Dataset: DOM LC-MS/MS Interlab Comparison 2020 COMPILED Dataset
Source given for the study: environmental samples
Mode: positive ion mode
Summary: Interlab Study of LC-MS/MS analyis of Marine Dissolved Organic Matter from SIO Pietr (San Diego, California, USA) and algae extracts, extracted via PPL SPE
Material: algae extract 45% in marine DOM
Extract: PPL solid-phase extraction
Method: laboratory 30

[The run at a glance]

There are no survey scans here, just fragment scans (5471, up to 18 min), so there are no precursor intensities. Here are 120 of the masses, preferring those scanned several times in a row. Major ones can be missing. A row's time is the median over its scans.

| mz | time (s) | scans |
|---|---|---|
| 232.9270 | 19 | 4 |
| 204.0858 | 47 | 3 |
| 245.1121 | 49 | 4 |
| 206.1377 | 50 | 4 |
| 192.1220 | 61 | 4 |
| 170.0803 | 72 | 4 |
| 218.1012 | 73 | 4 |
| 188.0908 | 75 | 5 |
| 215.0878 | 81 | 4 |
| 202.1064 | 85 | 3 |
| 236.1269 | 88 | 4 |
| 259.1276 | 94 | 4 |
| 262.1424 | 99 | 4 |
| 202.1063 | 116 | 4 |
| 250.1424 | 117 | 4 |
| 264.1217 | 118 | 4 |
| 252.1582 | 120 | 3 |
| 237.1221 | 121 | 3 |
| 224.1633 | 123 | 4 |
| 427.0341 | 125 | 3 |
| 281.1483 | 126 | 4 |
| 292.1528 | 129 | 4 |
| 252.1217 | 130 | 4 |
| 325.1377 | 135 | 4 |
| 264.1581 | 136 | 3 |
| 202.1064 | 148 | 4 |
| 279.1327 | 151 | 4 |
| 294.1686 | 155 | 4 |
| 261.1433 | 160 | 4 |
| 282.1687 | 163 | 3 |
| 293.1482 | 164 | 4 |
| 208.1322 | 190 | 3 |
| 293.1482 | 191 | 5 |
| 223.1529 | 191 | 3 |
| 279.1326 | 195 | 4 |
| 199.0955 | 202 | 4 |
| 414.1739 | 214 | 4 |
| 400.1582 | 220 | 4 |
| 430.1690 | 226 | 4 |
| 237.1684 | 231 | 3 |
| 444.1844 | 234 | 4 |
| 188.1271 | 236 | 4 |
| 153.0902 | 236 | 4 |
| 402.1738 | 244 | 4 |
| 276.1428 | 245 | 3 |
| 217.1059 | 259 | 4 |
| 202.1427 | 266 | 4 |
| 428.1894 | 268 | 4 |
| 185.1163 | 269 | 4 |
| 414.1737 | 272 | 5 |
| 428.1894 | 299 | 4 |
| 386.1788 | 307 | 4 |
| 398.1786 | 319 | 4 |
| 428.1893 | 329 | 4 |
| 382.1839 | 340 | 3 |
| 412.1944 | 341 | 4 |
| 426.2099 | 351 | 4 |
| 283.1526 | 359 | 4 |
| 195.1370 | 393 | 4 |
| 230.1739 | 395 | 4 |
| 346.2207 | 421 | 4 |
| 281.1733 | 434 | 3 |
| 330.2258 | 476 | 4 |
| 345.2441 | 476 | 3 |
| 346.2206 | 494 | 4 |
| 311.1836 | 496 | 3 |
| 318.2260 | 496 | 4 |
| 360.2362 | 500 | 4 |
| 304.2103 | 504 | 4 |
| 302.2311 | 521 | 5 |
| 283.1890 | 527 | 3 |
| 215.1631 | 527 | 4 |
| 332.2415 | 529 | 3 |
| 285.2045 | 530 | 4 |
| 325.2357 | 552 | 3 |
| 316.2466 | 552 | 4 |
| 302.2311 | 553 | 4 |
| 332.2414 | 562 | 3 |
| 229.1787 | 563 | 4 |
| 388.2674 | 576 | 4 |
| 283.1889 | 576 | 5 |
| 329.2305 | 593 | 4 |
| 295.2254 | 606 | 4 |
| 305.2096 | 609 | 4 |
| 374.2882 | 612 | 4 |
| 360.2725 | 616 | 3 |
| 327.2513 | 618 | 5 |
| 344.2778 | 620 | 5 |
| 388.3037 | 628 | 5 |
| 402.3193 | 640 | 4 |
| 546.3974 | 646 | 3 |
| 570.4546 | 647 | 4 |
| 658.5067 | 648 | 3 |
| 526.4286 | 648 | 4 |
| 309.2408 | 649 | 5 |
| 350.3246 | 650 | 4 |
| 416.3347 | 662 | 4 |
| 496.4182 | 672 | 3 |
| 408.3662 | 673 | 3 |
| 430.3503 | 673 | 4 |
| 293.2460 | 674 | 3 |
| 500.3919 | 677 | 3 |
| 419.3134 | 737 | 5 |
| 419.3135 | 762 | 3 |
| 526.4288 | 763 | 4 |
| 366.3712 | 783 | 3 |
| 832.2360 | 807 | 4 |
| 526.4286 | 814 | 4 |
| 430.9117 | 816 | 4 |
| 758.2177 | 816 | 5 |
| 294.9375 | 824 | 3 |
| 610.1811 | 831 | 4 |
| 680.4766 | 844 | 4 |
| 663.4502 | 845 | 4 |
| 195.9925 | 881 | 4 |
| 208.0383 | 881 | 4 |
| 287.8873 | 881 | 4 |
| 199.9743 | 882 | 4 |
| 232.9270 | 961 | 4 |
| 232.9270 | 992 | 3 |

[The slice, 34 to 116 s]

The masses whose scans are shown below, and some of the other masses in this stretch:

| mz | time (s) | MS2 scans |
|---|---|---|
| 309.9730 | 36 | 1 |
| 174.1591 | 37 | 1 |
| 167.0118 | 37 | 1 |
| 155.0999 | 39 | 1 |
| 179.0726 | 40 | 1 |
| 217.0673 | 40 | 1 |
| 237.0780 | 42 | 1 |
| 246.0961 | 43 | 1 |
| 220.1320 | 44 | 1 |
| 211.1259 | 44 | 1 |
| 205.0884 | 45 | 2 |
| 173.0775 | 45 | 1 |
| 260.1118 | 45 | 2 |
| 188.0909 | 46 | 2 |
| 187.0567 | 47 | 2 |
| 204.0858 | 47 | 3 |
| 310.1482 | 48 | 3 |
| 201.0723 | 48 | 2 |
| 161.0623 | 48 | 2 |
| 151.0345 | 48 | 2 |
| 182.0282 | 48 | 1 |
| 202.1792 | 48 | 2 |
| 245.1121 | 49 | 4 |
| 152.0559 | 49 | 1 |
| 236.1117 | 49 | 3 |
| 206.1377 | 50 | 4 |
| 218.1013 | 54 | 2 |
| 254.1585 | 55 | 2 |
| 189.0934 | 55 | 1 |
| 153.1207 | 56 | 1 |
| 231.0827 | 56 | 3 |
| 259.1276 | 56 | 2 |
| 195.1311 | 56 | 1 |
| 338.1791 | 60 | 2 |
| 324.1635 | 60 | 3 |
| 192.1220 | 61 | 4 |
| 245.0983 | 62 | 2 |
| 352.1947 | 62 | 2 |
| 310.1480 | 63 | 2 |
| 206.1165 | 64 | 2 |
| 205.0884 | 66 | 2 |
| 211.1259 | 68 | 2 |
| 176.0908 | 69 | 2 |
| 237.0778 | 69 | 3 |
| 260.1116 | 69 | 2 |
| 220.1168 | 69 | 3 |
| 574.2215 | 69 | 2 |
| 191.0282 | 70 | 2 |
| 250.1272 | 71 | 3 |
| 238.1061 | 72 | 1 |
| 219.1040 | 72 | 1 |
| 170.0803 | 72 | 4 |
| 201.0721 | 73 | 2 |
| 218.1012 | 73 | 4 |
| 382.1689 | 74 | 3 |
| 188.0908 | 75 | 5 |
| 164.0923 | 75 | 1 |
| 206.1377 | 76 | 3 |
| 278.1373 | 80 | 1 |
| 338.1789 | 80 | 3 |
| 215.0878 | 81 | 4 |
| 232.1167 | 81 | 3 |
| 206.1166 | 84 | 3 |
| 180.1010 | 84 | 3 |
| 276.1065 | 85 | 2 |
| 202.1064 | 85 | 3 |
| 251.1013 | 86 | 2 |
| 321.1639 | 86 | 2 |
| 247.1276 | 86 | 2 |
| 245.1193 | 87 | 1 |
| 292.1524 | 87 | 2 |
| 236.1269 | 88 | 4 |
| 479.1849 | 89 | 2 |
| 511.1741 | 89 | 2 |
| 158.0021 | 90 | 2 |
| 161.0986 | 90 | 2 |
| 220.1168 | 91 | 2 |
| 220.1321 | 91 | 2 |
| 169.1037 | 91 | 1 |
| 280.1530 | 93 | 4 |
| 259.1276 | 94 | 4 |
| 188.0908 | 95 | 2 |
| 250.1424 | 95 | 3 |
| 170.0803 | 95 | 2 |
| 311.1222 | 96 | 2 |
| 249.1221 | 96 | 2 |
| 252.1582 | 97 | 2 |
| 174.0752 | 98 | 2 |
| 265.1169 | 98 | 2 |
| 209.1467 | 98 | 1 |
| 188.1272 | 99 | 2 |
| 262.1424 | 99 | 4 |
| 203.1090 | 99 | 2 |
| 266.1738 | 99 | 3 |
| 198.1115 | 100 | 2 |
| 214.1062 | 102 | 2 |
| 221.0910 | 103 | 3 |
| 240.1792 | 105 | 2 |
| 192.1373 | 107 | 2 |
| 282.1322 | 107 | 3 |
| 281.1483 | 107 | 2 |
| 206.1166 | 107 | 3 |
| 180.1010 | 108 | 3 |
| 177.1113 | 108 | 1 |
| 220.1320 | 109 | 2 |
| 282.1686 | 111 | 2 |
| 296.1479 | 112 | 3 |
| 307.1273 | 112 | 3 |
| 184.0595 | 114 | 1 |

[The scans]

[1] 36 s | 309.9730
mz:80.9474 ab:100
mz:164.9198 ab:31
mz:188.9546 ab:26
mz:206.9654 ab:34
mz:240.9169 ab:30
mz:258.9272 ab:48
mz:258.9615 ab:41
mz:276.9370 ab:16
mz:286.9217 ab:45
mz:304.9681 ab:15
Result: Likely inorganic or metal-containing ion. (p = 0.80)

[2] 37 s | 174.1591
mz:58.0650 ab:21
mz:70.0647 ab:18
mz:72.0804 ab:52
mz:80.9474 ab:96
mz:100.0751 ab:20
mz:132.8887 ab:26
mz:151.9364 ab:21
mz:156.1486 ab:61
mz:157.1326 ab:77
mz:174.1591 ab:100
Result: Best ion formula, uncertain: C8H20N3O+. (p = 0.56).
Peak assignments:
174.1591 = C8H20N3O+ (precursor)
157.1326 = C8H17N2O+
156.1486 = C8H18N3+
100.0751 = C5H10NO+
72.0804 = C4H10N+
70.0647 = C4H8N+
58.0650 = C3H8N+

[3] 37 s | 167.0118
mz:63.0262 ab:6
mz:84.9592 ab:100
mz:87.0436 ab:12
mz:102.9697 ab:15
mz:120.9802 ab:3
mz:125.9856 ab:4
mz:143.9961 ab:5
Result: Likely inorganic or metal-containing ion. (p = 0.80)

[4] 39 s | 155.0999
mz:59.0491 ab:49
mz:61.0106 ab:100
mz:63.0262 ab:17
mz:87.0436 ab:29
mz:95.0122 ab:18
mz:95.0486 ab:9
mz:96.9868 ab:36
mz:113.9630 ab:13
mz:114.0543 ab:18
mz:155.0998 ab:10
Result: Not annotated.

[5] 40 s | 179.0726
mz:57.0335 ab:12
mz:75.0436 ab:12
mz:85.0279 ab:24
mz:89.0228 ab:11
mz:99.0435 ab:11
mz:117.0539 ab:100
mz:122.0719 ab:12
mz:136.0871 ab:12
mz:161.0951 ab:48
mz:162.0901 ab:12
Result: Ion C7H15O3S+, likely [M]+ of C7H15O3S; structure open. (p = 0.85).
Peak assignments:
117.0539 = C5H9O3+
99.0435 = C5H7O2+
89.0228 = C3H5O3+
85.0279 = C4H5O2+
75.0436 = C3H7O2+
57.0335 = C3H5O+
Chance of each structure for C7H15O3S [M]+:
(4-carboxy-3-hydroxybutyl)-dimethylsulfanium, C[S+](C)CCC(O)CC(=O)O (0.10)
COC(=O)C(O)CC[S+](C)C (in silico) (0.07)
COC(=O)CC(O)C[S+](C)C (in silico) (0.04)
something else (0.79)

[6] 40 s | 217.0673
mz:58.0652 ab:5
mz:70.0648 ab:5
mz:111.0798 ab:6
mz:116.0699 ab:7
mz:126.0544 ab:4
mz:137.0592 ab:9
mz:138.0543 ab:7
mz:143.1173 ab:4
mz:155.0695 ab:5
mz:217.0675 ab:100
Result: Low-mass fragments fit 138.0543 C7H8NO2+, 126.0544 C6H8NO2+.

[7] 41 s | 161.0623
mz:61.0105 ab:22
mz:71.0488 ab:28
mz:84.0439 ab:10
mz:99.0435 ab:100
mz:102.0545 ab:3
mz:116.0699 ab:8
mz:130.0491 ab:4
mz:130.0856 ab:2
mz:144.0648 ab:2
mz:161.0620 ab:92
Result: Best ion formula, uncertain: C7H13O2S+. (p = 0.84).
Peak assignments:
161.0620 = C7H13O2S+ (precursor)
99.0435 = C5H7O2+
71.0488 = C4H7O+
61.0105 = C2H5S+
Chance of each structure for C7H13O2S [M]+:
[(E)-4-methoxy-4-oxobut-2-enyl]-dimethylsulfanium, COC(=O)C=CC[S+](C)C (0.10)
C=C(C[S+](C)C)C(=O)OC (in silico) (0.05)
CC(=O)C(=O)CC[S+](C)C (in silico) (0.04)
something else (0.81)

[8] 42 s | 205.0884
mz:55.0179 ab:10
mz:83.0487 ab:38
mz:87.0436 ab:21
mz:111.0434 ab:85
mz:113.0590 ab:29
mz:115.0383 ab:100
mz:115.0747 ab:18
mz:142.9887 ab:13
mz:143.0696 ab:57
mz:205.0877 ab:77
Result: Best ion formula, uncertain: C9H17O3S+. (p = 0.60).
Peak assignments:
205.0877 = C9H17O3S+ (precursor)
143.0696 = C7H11O3+
115.0747 = C6H11O2+
115.0383 = C5H7O3+
113.0590 = C6H9O2+
111.0434 = C6H7O2+
87.0436 = C4H7O2+
83.0487 = C5H7O+
55.0179 = C3H3O+
Chance of each structure for C9H17O3S [M]+:
COC(=O)CCC(=O)CC[S+](C)C (in silico) (0.14)
something else (0.86)

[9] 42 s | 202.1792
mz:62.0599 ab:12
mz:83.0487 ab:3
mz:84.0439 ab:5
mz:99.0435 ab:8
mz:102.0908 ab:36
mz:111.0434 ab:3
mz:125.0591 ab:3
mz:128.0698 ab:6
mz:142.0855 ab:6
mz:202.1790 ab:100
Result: Likely 4-Hydroxy-1-(2-hydroxyethyl)-2,2,6,6-tetramethylpiperidine, CC1(C)CC(O)CC(C)(C)N1CCO (C11H23NO2, [M+H]+). (p = 0.75).
Peak assignments:
202.1790 = C11H24NO2+ (precursor)
102.0908 = C5H12NO+
99.0435 = C5H7O2+
84.0439 = C4H6NO+
83.0487 = C5H7O+
62.0599 = C2H8NO+
Chance of each structure for C11H23NO2 [M+H]+:
4-Hydroxy-1-(2-hydroxyethyl)-2,2,6,6-tetramethylpiperidine, CC1(C)CC(O)CC(C)(C)N1CCO (0.75)
something else (0.25)

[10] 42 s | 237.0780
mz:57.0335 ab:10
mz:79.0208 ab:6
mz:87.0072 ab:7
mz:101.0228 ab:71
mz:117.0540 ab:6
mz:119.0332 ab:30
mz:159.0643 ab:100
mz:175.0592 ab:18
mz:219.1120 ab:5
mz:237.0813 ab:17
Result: Candidate ion formulas, none certain: C9H17O5S+, score 0.72. If right, neutral C9H16O5S, [M+H]+. Under C9H17O5S+: peaks explained: 175.0592 C7H11O5+, 159.0643 C7H11O4+, 119.0332 C4H7O4+, 117.0540 C5H9O3+, 101.0228 C4H5O3+, 87.0072 C3H3O3+, 79.0208 C2H7OS+, 57.0335 C3H5O+.

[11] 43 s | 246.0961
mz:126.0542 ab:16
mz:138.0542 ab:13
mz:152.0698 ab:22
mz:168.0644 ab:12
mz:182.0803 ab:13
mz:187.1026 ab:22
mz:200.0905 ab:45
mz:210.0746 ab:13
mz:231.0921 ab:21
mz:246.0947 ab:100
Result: Ion C10H16NO6+, likely [M+H]+ of C10H15NO6; structure open. (p = 0.80).
Peak assignments:
246.0947 = C10H16NO6+ (precursor)
210.0746 = C10H12NO4+
200.0905 = C9H14NO4+
182.0803 = C9H12NO3+
168.0644 = C8H10NO3+
152.0698 = C8H10NO2+
138.0542 = C7H8NO2+
126.0542 = C6H8NO2+

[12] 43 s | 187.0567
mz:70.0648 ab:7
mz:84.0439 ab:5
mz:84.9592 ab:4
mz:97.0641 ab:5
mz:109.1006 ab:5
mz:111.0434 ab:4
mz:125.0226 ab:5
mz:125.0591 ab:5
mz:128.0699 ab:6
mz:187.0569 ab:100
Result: Low-mass fragments fit 84.0439 C4H6NO+. Often a marker: 84.0439 (glutamate or glutamine fragment); isomers are possible.

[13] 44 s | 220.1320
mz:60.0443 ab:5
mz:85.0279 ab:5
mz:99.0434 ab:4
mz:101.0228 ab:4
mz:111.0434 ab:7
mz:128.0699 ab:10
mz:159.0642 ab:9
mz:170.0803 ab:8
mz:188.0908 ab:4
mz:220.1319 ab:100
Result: Best ion formula, uncertain: C13H18NO2+. (p = 0.90).
Peak assignments:
220.1319 = C13H18NO2+ (precursor)
128.0699 = C6H10NO2+
111.0434 = C6H7O2+
99.0434 = C5H7O2+
85.0279 = C4H5O2+
60.0443 = C2H6NO+

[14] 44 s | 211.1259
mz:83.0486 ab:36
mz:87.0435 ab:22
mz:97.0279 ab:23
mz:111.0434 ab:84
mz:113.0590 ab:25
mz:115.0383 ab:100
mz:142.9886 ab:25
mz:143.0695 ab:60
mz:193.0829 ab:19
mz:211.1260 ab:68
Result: Unknown.

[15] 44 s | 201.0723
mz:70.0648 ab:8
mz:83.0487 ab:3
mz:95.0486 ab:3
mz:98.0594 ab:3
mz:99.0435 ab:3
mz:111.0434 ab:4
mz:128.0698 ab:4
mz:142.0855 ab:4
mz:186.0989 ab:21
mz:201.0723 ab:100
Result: Low-mass fragments fit 128.0698 C6H10NO2+, 98.0594 C5H8NO+.

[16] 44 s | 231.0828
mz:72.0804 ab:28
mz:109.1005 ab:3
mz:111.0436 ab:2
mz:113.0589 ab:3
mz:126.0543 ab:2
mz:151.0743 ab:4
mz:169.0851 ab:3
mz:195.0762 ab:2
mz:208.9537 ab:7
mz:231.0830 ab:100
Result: Best ion formula, uncertain: C8H16NaO6+.

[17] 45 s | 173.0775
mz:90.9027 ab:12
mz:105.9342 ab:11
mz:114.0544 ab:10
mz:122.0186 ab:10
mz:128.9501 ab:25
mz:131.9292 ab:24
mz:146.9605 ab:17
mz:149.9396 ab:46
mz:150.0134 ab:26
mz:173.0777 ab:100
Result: Best ion formula, uncertain: C6H14NaO4+. Much of the strong signal is not assigned to this ion.

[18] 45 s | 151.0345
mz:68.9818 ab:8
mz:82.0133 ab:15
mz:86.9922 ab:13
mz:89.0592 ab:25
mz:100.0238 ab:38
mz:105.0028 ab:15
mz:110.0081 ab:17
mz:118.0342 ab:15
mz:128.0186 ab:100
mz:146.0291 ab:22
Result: Reads as magnesium adduct ion (MgC5H7N2O2+). This scan alone may not settle the call. (p = 0.77)

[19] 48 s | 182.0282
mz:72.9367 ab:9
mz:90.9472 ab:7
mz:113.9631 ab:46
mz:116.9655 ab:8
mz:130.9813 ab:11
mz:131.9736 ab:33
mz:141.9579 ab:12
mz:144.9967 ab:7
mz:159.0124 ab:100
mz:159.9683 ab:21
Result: Likely inorganic or metal-containing ion. This scan alone may not settle the call. (p = 0.78)

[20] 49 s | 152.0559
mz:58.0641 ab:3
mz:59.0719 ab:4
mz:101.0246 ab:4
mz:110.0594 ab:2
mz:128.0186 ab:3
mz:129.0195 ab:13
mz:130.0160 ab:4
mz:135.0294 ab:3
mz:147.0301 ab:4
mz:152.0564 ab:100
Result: Ion formula C5H6N5O+; adduct and structure open.

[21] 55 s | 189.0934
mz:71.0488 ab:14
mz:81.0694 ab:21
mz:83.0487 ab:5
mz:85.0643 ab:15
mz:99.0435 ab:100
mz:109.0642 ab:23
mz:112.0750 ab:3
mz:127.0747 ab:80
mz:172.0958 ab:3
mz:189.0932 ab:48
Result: Best ion formula, uncertain: C9H17O2S+. (p = 0.75).
Peak assignments:
189.0932 = C9H17O2S+ (precursor)
127.0747 = C7H11O2+
109.0642 = C7H9O+
99.0435 = C5H7O2+
85.0643 = C5H9O+
83.0487 = C5H7O+
81.0694 = C6H9+
71.0488 = C4H7O+

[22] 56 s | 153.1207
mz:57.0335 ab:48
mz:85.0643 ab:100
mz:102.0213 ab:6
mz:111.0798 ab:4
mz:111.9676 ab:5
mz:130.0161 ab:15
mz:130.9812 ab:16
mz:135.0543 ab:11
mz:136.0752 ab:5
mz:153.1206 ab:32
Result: Unknown.

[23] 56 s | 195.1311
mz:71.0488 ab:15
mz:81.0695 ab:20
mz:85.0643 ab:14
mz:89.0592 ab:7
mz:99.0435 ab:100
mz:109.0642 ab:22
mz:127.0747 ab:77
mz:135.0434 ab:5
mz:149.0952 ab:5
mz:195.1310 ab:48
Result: Unassigned.

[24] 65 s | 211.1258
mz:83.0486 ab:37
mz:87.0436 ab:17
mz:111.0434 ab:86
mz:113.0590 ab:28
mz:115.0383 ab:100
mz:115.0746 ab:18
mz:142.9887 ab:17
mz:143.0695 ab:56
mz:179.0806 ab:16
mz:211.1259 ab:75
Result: No confident match or formula.

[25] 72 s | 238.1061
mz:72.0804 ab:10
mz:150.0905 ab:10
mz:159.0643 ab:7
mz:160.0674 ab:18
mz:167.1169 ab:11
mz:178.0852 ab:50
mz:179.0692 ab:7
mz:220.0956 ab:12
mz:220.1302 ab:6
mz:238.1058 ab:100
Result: Ion C12H16NO4+, likely [M+H]+ of C12H15NO4; structure open. (p = 0.86).
Peak assignments:
238.1058 = C12H16NO4+ (precursor)
220.0956 = C12H14NO3+
179.0692 = C10H11O3+
178.0852 = C10H12NO2+
159.0643 = C7H11O4+
150.0905 = C9H12NO+
72.0804 = C4H10N+

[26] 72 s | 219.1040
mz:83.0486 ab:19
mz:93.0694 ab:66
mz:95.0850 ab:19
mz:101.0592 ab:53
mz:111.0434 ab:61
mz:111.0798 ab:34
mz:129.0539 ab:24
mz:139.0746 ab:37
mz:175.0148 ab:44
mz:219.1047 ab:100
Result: Best ion formula, uncertain: C10H19O3S+. This scan alone may not settle the call. (p = 0.86).
Peak assignments:
219.1047 = C10H19O3S+ (precursor)
139.0746 = C8H11O2+
129.0539 = C6H9O3+
111.0798 = C7H11O+
111.0434 = C6H7O2+
101.0592 = C5H9O2+
95.0850 = C7H11+
93.0694 = C7H9+
83.0486 = C5H7O+

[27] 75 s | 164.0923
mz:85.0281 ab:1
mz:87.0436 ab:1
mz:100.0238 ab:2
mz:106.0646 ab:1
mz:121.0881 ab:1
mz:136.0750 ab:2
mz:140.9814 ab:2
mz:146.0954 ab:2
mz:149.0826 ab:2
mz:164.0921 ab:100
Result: Best ion formula, uncertain: C7H10N5+. The call may need more than this one scan.

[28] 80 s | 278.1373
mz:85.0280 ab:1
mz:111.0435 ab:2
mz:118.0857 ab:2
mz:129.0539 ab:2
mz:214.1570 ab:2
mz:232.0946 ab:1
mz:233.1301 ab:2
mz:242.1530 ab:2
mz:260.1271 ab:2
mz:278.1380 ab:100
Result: Ion C15H20NO4+, likely [M+H]+ of C15H19NO4; structure open. (p = 0.71).
Peak assignments:
278.1380 = C15H20NO4+ (precursor)
260.1271 = C15H18NO3+
129.0539 = C6H9O3+
118.0857 = C5H12NO2+
111.0435 = C6H7O2+
85.0280 = C4H5O2+

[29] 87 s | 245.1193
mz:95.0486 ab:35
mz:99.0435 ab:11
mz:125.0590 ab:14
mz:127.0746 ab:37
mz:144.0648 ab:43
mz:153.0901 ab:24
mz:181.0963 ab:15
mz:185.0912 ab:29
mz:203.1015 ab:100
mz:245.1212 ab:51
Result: Low-mass fragments fit 153.0901 C9H13O2+, 127.0746 C7H11O2+, 125.0590 C7H9O2+, 99.0435 C5H7O2+, 95.0486 C6H7O+.

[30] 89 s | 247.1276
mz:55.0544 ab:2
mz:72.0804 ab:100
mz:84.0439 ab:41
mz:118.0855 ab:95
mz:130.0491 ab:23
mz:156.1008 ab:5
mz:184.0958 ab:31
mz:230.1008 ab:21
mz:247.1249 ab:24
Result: Likely gamma-glutamylvaline, CC(C)C(NC(=O)CCC(N)C(=O)O)C(=O)O (C10H18N2O5, [M+H]+). (p = 0.71). Likely class: Carboxylic acids and derivatives.
Peak assignments:
247.1249 = C10H19N2O5+ (precursor)
230.1008 = C10H16NO5+
184.0958 = C9H14NO3+
156.1008 = C8H14NO2+
130.0491 = C5H8NO3+
118.0855 = C5H12NO2+
84.0439 = C4H6NO+
72.0804 = C4H10N+ valine immonium
Chance of each structure for C10H18N2O5 [M+H]+:
gamma-glutamylvaline, CC(C)C(NC(=O)CCC(N)C(=O)O)C(=O)O (0.71)
2-amino-5-[[(1S)-1-carboxybutyl]amino]-5-oxopentanoic acid, CCCC(NC(=O)CCC(N)C(=O)O)C(=O)O (0.04)
something else (0.25)

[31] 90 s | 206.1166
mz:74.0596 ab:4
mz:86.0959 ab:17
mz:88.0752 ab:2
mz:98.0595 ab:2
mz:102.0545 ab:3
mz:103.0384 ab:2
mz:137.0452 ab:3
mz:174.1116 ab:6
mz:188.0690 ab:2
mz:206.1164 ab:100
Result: Best ion formula, uncertain: C12H16NO2+. (p = 0.84).
Peak assignments:
206.1164 = C12H16NO2+ (precursor)
102.0545 = C4H8NO2+
98.0595 = C5H8NO+
88.0752 = C4H10NO+
86.0959 = C5H12N+
74.0596 = C3H8NO+

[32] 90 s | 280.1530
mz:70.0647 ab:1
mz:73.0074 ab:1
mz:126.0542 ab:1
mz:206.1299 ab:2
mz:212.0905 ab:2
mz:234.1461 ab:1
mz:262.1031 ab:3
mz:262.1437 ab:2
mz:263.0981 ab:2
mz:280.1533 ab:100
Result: Ion formula C15H22NO4+; adduct and structure open. (p = 0.99).
Peak assignments:
280.1533 = C15H22NO4+ (precursor)
212.0905 = C10H14NO4+
206.1299 = C13H18O2+•
126.0542 = C6H8NO2+
70.0647 = C4H8N+

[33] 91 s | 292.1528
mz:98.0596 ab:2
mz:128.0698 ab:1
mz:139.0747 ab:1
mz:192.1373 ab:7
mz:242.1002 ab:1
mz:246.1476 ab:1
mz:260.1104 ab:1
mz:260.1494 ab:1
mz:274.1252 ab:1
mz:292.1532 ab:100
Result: Ion C16H22NO4+, likely [M+H]+ of C16H21NO4; structure open. (p = 0.81).
Peak assignments:
292.1532 = C16H22NO4+ (precursor)
246.1476 = C15H20NO2+
192.1373 = C12H18NO+
139.0747 = C8H11O2+
128.0698 = C6H10NO2+
98.0596 = C5H8NO+

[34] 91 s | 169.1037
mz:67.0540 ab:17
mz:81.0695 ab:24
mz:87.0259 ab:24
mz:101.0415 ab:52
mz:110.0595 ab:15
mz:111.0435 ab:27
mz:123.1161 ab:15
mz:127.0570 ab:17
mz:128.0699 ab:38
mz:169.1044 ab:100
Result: Best ion formula, uncertain: C10H17S+. The call may need more than this one scan. (p = 0.84).
Peak assignments:
169.1044 = C10H17S+ (precursor)
127.0570 = C7H11S+
123.1161 = C9H15+
101.0415 = C5H9S+
87.0259 = C4H7S+
81.0695 = C6H9+
67.0540 = C5H7+

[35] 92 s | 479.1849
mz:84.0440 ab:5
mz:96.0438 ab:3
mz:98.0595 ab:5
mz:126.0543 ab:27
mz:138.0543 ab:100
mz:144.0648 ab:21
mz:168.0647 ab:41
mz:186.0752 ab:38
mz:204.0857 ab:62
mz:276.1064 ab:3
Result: [M+H-H2O]+ of C19H32N2O13; probably (NAG)(NAM)-None, CC(=O)NC1C(OC2C(CO)OC(O)C(NC(C)=O)C2OC(C)C(=O)O)OC(CO)C(O)C1O or a near isomer. (p = 0.82).
Peak assignments:
204.0857 = C8H14NO5+
186.0752 = C8H12NO4+
168.0647 = C8H10NO3+
144.0648 = C6H10NO3+
138.0543 = C7H8NO2+
126.0543 = C6H8NO2+
98.0595 = C5H8NO+
84.0440 = C4H6NO+
Chance of each structure:
(NAG)(NAM)-None, CC(=O)NC1C(OC2C(CO)OC(O)C(NC(C)=O)C2OC(C)C(=O)O)OC(CO)C(O)C1O as [M+H-H2O]+ (0.48)
(NAG)(anNAM)-None, CC(=O)NC1C(OC2C3COC(O3)C(NC(C)=O)C2OC(C)C(=O)O)OC(CO)C(O)C1O as [M+H]+ (0.07)
beta-MurNAc-(1->4)-GlcpNAc, CC(=O)NC1C(O)OC(CO)C(OC2OC(CO)C(O)C(OC(C)C(=O)O)C2NC(C)=O)C1O as [M+H-H2O]+ (0.07)
CC(=O)NC1C(OC(=O)C(C)OC2C(O)C(CO)OC(O)C2NC(C)=O)OC(CO)C(O)C1O as [M+H-H2O]+ (0.03)
something else (0.35)

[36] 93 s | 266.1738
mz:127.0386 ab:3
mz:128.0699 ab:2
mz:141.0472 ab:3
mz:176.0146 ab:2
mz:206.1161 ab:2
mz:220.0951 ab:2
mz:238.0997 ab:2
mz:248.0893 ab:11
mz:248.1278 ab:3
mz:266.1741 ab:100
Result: Best ion formula, uncertain: C15H24NO3+.

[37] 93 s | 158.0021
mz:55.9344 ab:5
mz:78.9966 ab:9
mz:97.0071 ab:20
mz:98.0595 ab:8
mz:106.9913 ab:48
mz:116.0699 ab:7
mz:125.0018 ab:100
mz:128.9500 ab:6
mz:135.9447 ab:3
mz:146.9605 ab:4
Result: Unassigned.

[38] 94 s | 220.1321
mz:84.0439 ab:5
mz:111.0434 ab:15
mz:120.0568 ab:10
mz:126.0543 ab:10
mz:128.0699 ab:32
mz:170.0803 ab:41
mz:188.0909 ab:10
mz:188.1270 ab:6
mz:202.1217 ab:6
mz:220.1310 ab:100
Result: Ion C13H18NO2+, likely [M+H]+ of C13H17NO2; structure open. (p = 0.78).
Peak assignments:
220.1310 = C13H18NO2+ (precursor)
202.1217 = C13H16NO+
128.0699 = C6H10NO2+
126.0543 = C6H8NO2+
120.0568 = C8H8O+•
111.0434 = C6H7O2+
84.0439 = C4H6NO+

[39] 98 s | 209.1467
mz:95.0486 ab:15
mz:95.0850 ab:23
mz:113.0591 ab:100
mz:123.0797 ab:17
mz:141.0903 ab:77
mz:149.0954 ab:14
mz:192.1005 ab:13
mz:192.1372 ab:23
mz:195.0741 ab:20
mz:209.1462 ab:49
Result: No confident match or formula.

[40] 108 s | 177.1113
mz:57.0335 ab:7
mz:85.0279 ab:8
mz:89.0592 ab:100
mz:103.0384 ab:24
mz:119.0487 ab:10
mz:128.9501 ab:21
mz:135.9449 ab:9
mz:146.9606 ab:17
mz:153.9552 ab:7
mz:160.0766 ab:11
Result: Possibly a dimer of the ion at 89.0592. Candidate ion formulas, none certain: C8H17O4+, score 0.42. Low-mass fragments fit 103.0384 C4H7O3+, 89.0592 C4H9O2+, 57.0335 C3H5O+. Often a marker: 89.0592 (polyethylene glycol unit); isomers are possible.

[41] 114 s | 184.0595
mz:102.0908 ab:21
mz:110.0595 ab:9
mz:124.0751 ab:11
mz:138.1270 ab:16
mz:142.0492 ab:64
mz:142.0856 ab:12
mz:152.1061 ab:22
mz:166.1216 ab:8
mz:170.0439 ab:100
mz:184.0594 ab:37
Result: Best ion formula, uncertain: C8H10NO4+. The call may need more than this one scan. (p = 0.58).
Peak assignments:
184.0594 = C8H10NO4+ (precursor)
170.0439 = C7H8NO4+
142.0492 = C6H8NO3+
110.0595 = C6H8NO+

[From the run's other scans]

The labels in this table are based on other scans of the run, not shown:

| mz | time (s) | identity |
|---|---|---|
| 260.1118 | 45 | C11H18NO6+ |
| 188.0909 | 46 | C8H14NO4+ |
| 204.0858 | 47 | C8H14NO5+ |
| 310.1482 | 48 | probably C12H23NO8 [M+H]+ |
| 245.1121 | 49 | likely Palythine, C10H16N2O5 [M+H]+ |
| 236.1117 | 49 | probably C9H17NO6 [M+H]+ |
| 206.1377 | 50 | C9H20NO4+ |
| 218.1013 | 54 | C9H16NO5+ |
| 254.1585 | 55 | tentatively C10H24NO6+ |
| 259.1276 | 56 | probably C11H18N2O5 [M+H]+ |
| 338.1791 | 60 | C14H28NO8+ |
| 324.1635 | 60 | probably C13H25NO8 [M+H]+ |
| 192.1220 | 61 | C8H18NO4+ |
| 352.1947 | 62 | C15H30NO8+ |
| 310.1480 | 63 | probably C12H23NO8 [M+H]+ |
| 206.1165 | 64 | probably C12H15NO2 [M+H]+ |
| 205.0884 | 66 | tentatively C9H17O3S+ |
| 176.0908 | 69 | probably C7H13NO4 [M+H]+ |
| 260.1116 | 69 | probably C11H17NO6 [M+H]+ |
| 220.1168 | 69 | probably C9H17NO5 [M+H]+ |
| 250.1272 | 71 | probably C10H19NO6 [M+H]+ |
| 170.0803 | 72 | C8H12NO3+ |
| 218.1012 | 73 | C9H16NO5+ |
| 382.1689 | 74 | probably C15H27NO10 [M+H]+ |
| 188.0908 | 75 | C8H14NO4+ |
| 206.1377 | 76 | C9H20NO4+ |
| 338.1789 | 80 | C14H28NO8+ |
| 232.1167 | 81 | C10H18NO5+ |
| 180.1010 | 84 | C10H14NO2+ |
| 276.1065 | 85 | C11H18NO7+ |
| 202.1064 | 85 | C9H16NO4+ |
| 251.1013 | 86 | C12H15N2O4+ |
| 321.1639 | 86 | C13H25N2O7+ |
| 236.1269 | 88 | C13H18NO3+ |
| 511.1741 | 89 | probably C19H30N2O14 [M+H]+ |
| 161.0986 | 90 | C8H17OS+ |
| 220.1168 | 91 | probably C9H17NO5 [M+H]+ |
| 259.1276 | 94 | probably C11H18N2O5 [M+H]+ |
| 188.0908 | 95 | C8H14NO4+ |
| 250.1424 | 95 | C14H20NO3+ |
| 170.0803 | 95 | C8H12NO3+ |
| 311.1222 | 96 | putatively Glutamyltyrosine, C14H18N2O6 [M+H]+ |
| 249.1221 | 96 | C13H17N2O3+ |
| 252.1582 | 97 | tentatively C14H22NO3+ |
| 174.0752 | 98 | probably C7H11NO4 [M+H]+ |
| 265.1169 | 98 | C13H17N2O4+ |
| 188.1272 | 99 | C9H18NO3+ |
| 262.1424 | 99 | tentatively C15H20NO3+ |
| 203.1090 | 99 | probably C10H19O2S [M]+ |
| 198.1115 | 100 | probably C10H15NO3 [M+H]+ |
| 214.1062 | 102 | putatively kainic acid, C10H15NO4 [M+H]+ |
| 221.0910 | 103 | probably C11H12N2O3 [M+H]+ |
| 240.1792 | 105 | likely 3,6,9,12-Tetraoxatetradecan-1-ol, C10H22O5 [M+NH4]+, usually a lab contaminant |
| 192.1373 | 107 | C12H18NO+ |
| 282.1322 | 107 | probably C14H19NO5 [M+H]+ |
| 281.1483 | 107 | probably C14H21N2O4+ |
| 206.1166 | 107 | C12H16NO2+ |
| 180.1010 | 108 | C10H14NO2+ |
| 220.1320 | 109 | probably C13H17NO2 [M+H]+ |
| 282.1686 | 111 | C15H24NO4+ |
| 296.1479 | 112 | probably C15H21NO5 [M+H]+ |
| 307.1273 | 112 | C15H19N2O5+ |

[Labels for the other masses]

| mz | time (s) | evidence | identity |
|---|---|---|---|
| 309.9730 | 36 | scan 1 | probably an inorganic or metal-containing ion |
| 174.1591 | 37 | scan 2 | tentatively C8H20N3O+ |
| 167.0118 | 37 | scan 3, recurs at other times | probably an inorganic or metal-containing ion (perhaps background, or a peak's tail) |
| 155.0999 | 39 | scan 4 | no label |
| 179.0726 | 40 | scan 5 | probably C7H15O3S [M]+ |
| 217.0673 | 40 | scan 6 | no label |
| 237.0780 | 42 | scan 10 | no label |
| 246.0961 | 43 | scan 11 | probably C10H15NO6 [M+H]+ |
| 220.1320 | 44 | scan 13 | tentatively C13H18NO2+ |
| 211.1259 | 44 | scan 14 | no label |
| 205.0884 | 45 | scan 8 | tentatively C9H17O3S+ |
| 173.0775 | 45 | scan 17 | tentatively C6H14NaO4+ (the spectrum may be mixed) |
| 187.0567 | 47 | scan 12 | no label |
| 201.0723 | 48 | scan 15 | no label |
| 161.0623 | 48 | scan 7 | tentatively C7H13O2S+ |
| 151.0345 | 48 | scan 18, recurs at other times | probably a magnesium adduct ion (perhaps background, or a peak's tail) |
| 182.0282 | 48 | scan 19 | probably an inorganic or metal-containing ion |
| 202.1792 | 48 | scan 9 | likely 4-Hydroxy-1-(2-hydroxyethyl)-2,2,6,6-tetramethylpiperidine, C11H23NO2 [M+H]+, usually a lab contaminant |
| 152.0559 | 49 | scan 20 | probably C5H6N5O+ |
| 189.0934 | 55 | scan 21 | tentatively C9H17O2S+ |
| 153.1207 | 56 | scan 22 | no label |
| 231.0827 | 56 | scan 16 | tentatively C8H16NaO6+ |
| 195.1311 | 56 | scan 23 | no label |
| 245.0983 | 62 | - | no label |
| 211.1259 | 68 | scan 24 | no label |
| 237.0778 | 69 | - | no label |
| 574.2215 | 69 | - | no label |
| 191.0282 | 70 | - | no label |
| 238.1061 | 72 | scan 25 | probably C12H15NO4 [M+H]+ |
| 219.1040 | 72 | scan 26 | tentatively C10H19O3S+ |
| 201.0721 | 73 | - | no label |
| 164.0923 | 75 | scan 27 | tentatively C7H10N5+ |
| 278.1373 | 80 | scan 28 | probably C15H19NO4 [M+H]+ |
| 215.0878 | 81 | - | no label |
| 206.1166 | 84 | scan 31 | tentatively C12H16NO2+ |
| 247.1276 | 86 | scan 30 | likely gamma-glutamylvaline, C10H18N2O5 [M+H]+ |
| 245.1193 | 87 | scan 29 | no label |
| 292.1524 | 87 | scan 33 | probably C16H21NO4 [M+H]+ |
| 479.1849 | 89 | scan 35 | likely (NAG)(NAM)-None or an isomer, C19H32N2O13 [M+H-H2O]+ |
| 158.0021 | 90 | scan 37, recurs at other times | no label (perhaps background, or a peak's tail) |
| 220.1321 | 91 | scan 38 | probably C13H17NO2 [M+H]+ |
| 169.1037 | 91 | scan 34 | tentatively C10H17S+ |
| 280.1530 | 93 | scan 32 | C15H22NO4+ |
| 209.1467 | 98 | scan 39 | no label |
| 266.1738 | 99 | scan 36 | tentatively C15H24NO3+ |
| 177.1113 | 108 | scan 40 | no label |
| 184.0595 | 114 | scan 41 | tentatively C8H10NO4+ |